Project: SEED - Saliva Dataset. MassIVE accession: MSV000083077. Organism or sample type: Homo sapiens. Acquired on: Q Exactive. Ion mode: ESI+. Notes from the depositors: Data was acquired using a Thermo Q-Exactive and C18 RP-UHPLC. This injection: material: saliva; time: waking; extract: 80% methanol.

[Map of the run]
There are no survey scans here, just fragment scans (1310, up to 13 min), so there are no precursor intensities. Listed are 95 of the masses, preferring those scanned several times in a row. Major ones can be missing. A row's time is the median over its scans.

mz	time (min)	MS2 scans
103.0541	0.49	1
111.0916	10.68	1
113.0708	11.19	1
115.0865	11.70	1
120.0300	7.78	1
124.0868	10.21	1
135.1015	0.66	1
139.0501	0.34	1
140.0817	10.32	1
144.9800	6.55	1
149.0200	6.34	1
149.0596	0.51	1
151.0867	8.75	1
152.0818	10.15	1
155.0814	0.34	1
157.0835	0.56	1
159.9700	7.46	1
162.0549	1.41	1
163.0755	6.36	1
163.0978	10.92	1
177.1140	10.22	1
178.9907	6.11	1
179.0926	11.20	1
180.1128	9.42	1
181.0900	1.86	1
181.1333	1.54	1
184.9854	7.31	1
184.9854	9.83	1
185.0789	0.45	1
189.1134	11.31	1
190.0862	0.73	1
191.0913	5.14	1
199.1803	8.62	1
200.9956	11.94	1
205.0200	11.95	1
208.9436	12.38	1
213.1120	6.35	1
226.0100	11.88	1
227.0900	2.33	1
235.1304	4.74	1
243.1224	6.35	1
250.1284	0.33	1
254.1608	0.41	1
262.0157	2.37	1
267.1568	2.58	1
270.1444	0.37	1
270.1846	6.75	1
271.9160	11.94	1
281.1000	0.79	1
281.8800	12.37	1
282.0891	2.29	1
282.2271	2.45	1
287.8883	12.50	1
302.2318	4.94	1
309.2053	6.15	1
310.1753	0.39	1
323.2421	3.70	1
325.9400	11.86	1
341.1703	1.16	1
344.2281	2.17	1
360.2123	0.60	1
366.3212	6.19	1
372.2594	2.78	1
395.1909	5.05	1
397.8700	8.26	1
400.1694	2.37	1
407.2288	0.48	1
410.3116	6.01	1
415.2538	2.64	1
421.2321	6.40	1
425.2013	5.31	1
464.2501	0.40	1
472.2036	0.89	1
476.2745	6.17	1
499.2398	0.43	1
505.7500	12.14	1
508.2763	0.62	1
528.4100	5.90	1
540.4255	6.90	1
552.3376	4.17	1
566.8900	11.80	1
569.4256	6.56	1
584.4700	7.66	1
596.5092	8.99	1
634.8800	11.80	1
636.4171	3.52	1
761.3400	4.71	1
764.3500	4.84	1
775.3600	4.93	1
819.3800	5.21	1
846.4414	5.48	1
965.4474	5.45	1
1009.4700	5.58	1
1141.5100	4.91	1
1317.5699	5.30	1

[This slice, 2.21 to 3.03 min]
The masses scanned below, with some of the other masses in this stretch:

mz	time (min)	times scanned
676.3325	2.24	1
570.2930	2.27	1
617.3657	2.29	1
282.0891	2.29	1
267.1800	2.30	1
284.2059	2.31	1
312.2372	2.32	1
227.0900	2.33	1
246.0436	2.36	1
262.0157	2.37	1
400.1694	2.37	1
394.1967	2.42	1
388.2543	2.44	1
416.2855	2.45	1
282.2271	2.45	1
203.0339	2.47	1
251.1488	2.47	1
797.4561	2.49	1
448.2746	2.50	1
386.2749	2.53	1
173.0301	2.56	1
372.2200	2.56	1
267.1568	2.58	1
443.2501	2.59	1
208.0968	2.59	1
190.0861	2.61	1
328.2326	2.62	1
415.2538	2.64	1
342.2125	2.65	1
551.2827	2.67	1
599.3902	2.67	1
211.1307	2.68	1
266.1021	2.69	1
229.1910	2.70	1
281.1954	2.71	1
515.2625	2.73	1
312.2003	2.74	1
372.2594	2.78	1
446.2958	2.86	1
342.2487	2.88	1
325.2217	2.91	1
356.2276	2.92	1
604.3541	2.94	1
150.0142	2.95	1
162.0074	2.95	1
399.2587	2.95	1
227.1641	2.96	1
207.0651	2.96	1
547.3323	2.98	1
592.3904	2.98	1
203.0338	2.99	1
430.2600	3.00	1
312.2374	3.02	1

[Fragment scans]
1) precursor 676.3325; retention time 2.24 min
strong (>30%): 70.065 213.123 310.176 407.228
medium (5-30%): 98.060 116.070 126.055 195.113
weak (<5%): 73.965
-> Ion C31H46N7O10+, likely [M+H]+ of C31H45N7O10; structure open.
Fragment ions: 310.176 = C15H24N3O4+ | 213.123 = C10H17N2O3+ | 195.113 = C10H15N2O2+ | 126.055 = C6H8NO2+ | 116.070 = C5H10NO2+ | 98.060 = C5H8NO+ | 70.065 = C4H8N+

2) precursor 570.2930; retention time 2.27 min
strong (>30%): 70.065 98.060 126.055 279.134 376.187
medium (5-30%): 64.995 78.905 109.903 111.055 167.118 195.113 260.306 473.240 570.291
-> Likely O=C(O)C(Cc1ccc(O)cc1)NC(=O)C1CCCN1C(=O)C1CCCN1C(=O)C1CCCN1C(=O)C1CCCN1 or a close isomer (C29H39N5O7, [M+H]+). Class: Polypeptides.
Fragment ions: 570.291 = precursor | 473.240 = C24H33N4O6+ | 376.187 = C19H26N3O5+ | 279.134 = C14H19N2O4+ | 195.113 = C10H15N2O2+ | 167.118 = C9H15N2O+ | 126.055 = C6H8NO2+ | 111.055 = C5H7N2O+ | 98.060 = C5H8NO+ | 70.065 = C4H8N+

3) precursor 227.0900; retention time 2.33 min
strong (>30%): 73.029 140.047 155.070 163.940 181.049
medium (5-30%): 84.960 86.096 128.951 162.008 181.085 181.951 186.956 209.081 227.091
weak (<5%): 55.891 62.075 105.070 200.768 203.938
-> Precursor loses C2H6O to 181.049. By mass alone: 155.070 C8H11O3+, 73.029 C3H5O2+. Formula: undetermined. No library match.

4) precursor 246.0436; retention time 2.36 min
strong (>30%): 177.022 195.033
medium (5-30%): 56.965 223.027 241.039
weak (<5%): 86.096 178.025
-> Reads as calcium adduct ion (CaC11H12NO3+).

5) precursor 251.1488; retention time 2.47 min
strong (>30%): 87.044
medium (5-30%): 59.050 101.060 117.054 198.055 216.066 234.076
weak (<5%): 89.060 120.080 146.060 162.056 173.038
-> Ion C11H23O6+, likely [M+H]+ of C11H22O6; structure open.
Fragment ions: 117.054 = C5H9O3+ | 101.060 = C5H9O2+ | 87.044 = C4H7O2+ | 59.050 = C3H7O+

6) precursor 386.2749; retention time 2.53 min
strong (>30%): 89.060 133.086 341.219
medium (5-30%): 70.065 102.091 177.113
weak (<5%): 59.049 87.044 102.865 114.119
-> Ion formula probably C17H40NO8+.
Fragment ions: 177.113 = C8H17O4+ | 133.086 = C6H13O3+ | 89.060 = C4H9O2+ | 59.049 = C3H7O+
Chance of each structure for C17H36O8 [M+NH4]+: CC(C)OCCOCCOCCOCCOCCOCCOCCO 0.34 | something else 0.66

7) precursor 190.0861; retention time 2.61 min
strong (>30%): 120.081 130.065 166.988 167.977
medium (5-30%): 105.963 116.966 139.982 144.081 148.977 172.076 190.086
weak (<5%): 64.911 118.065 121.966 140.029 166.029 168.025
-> Tentatively N-acetylphenylalanine, CC(=O)NC(Cc1ccccc1)C(=O)O (C11H13NO3, [M+H-H2O]+).
Fragment ions: 190.086 = precursor | 172.076 = C11H10NO+ | 144.081 = C10H10N+ | 130.065 = C9H8N+ | 120.081 = C8H10N+ | 118.065 = C8H8N+
Chance of each structure: N-acetylphenylalanine, CC(=O)NC(Cc1ccccc1)C(=O)O as [M+H-H2O]+ 0.56 | 4-benzyl-2-methyl-4H-1,3-oxazol-5-one, CC1=NC(Cc2ccccc2)C(=O)O1 as [M+H]+ 0.07 | something else 0.37

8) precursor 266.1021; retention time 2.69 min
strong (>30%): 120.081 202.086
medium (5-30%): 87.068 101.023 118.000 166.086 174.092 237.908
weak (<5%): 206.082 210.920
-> [M+H]+ of C13H15NO5, probably N-succinyl-phenylalanine, O=C(O)CCC(=O)NC(Cc1ccccc1)C(=O)O. Class: Carboxylic acids and derivatives.
Fragment ions: 206.082 = C11H12NO3+ from *CC(=O)NC(Cc1ccccc1)C(=O)O | 202.086 = C12H12NO2+ | 174.092 = C11H12NO+ | 166.086 = C9H12NO2+ from *NC(Cc1ccccc1)C(=O)O | 120.081 = C8H10N+ phenylalanine immonium | 101.023 = C4H5O3+ from *C(=O)CCC(=O)O
Chance of each structure for C13H15NO5 [M+H]+: N-succinyl-phenylalanine, O=C(O)CCC(=O)NC(Cc1ccccc1)C(=O)O 0.74 | something else 0.26

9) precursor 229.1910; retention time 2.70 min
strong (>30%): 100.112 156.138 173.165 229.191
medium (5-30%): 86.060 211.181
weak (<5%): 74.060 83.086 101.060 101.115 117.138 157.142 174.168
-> [M+H]+ of C12H24N2O2, probably N-[6-(propanoylamino)hexyl]propanamide, CCC(=O)NCCCCCCNC(=O)CC.
Fragment ions: 229.191 = precursor | 211.181 = C12H23N2O+ | 173.165 = C9H21N2O+ from *NCCCCCCNC(=O)CC | 156.138 = C9H18NO+ from *CCCCCCNC(=O)CC | 117.138 = C6H17N2+ | 100.112 = C6H14N+ | 86.060 = C4H8NO+ from *CNC(=O)CC
Chance of each structure for C12H24N2O2 [M+H]+: N-[6-(propanoylamino)hexyl]propanamide, CCC(=O)NCCCCCCNC(=O)CC 0.74 | something else 0.26

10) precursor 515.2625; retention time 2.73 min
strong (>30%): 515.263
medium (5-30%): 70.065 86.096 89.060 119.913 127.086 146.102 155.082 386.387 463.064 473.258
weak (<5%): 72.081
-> [M+Na]+ of C28H36N4O4; a weak lead is O=C1C2c3cc(ccc3OC2c2ccc(O)cc2)C2CC(O)=NCCCN1CCCCNCCCN2 or something close to it. This ion alone may not settle the call.
Fragment ions: 515.263 = precursor | 155.082 = C7H11N2O2+ | 127.086 = C6H11N2O+ | 86.096 = C5H12N+ | 72.081 = C4H10N+ | 70.065 = C4H8N+

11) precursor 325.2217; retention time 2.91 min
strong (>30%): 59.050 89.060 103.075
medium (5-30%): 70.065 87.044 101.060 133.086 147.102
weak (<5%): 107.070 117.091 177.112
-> By mass alone: 147.102 C7H15O3+, 133.086 C6H13O3+, 103.075 C5H11O2+, 101.060 C5H9O2+, 89.060 C4H9O2+, 87.044 C4H7O2+, 70.065 C4H8N+, 59.050 C3H7O+. Often a marker: 133.086 (polyethylene glycol unit), 89.060 (polyethylene glycol unit); isomers are possible. Formula: undetermined. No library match.

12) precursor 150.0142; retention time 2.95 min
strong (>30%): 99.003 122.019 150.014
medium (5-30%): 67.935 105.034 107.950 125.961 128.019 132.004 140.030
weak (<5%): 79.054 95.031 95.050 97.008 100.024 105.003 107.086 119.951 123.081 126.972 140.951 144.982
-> Precursor loses H2O to 132.004, CO to 122.019. Formula: undetermined. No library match.

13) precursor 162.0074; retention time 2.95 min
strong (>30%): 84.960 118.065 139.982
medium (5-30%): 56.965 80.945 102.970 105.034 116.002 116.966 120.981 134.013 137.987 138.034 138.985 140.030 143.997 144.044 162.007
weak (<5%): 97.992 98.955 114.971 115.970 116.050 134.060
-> Reads as inorganic or metal-containing ion.

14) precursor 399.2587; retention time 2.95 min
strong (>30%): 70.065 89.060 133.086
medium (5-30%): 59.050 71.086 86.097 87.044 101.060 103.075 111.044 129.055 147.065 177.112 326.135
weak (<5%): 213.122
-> By mass alone: 133.086 C6H13O3+, 129.055 C6H9O3+, 111.044 C6H7O2+, 103.075 C5H11O2+, 101.060 C5H9O2+, 89.060 C4H9O2+, 87.044 C4H7O2+, 86.097 C5H12N+, 71.086 C5H11+, 70.065 C4H8N+, 59.050 C3H7O+. Often a marker: 133.086 (polyethylene glycol unit), 89.060 (polyethylene glycol unit), 70.065 (proline immonium); isomers are possible. Formula: undetermined. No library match.

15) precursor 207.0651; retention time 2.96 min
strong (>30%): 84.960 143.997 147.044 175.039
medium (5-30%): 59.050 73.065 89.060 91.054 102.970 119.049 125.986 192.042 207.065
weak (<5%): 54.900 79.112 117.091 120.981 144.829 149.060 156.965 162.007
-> Ion formula C11H11O4+; adduct and structure open. Much of the strong signal is not assigned to this ion.

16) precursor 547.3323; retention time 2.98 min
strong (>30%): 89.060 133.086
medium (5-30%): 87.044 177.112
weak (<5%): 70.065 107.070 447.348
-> [M+H]+ of C24H50O13, probably dodecaethylene glycol, OCCOCCOCCOCCOCCOCCOCCOCCOCCOCCOCCOCCO. Class: Organooxygen compounds.
Fragment ions: 177.112 = C8H17O4+ from *CCOCCOCCOCCO | 133.086 = C6H13O3+ from *CCOCCOCCO | 89.060 = C4H9O2+ from *CCOCCO | 87.044 = C4H7O2+
Chance of each structure for C24H50O13 [M+H]+: dodecaethylene glycol, OCCOCCOCCOCCOCCOCCOCCOCCOCCOCCOCCOCCO 0.84 | something else 0.16

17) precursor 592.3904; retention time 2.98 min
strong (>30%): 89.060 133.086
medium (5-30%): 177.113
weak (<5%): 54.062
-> Ion C26H58NO13+, likely [M+NH4]+ of C26H54O13; structure open. Class: Organooxygen compounds.
Fragment ions: 177.113 = C8H17O4+ | 133.086 = C6H13O3+ | 89.060 = C4H9O2+
Chance of each structure for C26H54O13 [M+NH4]+: CCOCCOCCOCCOCCOCCOCCOCCOCCOCCOCCOCCOCCO 0.16 | OCCOCCOCCOCCOCCOCCCCOCCOCCOCCOCCOCCOCCO 0.09 | something else 0.75

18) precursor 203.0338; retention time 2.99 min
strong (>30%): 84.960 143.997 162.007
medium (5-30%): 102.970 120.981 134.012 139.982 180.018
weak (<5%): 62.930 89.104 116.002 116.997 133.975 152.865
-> Reads as calcium adduct ion (CaC5H11N2O4+).

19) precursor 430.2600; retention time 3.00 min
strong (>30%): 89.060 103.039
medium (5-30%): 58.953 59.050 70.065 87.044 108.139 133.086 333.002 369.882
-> Reads as magnesium adduct ion (MgC16H39N4O6Na+).

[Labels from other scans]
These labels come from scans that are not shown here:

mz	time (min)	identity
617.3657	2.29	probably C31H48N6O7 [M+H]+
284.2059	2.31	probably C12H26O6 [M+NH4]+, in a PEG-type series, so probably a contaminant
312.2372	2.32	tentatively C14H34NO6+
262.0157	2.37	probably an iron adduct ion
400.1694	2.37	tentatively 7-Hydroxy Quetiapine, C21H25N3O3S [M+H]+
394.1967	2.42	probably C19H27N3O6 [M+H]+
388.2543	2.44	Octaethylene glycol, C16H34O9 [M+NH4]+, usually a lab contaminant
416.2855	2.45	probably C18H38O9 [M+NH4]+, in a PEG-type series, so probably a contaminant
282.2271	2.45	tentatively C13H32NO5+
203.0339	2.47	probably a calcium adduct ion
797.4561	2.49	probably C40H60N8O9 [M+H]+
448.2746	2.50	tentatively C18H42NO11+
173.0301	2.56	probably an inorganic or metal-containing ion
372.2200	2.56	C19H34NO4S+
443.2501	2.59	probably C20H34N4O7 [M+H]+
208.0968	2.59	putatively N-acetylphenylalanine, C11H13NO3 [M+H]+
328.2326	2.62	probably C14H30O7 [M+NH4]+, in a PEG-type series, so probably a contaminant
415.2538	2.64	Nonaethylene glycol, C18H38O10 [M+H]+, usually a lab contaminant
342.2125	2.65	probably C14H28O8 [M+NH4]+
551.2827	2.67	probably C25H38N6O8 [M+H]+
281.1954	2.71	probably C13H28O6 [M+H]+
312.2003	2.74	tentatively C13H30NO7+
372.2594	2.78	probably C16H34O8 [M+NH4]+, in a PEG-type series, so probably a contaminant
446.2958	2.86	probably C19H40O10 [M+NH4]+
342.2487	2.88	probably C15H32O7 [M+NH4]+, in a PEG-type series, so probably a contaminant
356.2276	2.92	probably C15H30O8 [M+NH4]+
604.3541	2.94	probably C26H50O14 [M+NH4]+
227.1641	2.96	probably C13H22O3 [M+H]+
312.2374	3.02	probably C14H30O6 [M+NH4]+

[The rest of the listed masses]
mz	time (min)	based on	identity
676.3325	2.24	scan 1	probably C31H45N7O10 [M+H]+
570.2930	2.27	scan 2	likely O=C(O)C(Cc1ccc(O)cc1)NC(=O)C1CCCN1C(=O)C1CCCN1C(=O)C1CCCN1C(=O)C1CCCN1 or an isomer, C29H39N5O7 [M+H]+
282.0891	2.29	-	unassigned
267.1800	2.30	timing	probably [M+H]+ of the molecule that gives 284.2059 (C12H26O6), in a PEG-type series, so probably a contaminant
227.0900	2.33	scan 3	unassigned
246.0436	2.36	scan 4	probably a calcium adduct ion
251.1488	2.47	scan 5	probably C11H22O6 [M+H]+
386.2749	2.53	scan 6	tentatively C17H40NO8+, in a PEG-type series, so probably a contaminant
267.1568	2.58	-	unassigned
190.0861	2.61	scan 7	tentatively N-acetylphenylalanine, C11H13NO3 [M+H-H2O]+
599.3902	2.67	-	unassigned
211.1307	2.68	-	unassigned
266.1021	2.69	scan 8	likely N-succinyl-phenylalanine, C13H15NO5 [M+H]+
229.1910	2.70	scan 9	likely N-[6-(propanoylamino)hexyl]propanamide, C12H24N2O2 [M+H]+
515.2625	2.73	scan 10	tentatively O=C1C2c3cc(ccc3OC2c2ccc(O)cc2)C2CC(O)=NCCCN1CCCCNCCCN2 or an isomer, C28H36N4O4 [M+Na]+
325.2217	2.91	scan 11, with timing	probably [M+H]+ of the molecule that gives 342.2487 (C15H32O7), in a PEG-type series, so probably a contaminant
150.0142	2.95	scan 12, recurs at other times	unassigned (perhaps background, or a peak's tail)
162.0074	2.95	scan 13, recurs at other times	probably an inorganic or metal-containing ion (perhaps background, or a peak's tail)
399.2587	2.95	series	likely a PEG-type polymer or detergent, one of a series 44.026 Da apart in neutral mass
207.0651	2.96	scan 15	probably C11H11O4+ (the spectrum may be mixed)
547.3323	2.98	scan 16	likely dodecaethylene glycol, C24H50O13 [M+H]+, usually a lab contaminant
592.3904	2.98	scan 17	probably C26H54O13 [M+NH4]+, in a PEG-type series, so probably a contaminant
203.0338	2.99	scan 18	probably a calcium adduct ion
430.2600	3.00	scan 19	probably a magnesium adduct ion

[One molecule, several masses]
- At 2.31 min, 2 masses probably come from one molecule, C12H26O6, in a PEG-type series, so probably a contaminant: 284.2059 [M+NH4]+ and 267.1800 [M+H]+.
- At 2.88 min, 2 masses probably come from one molecule, C15H32O7, in a PEG-type series, so probably a contaminant: 342.2487 [M+NH4]+ and 325.2217 [M+H]+.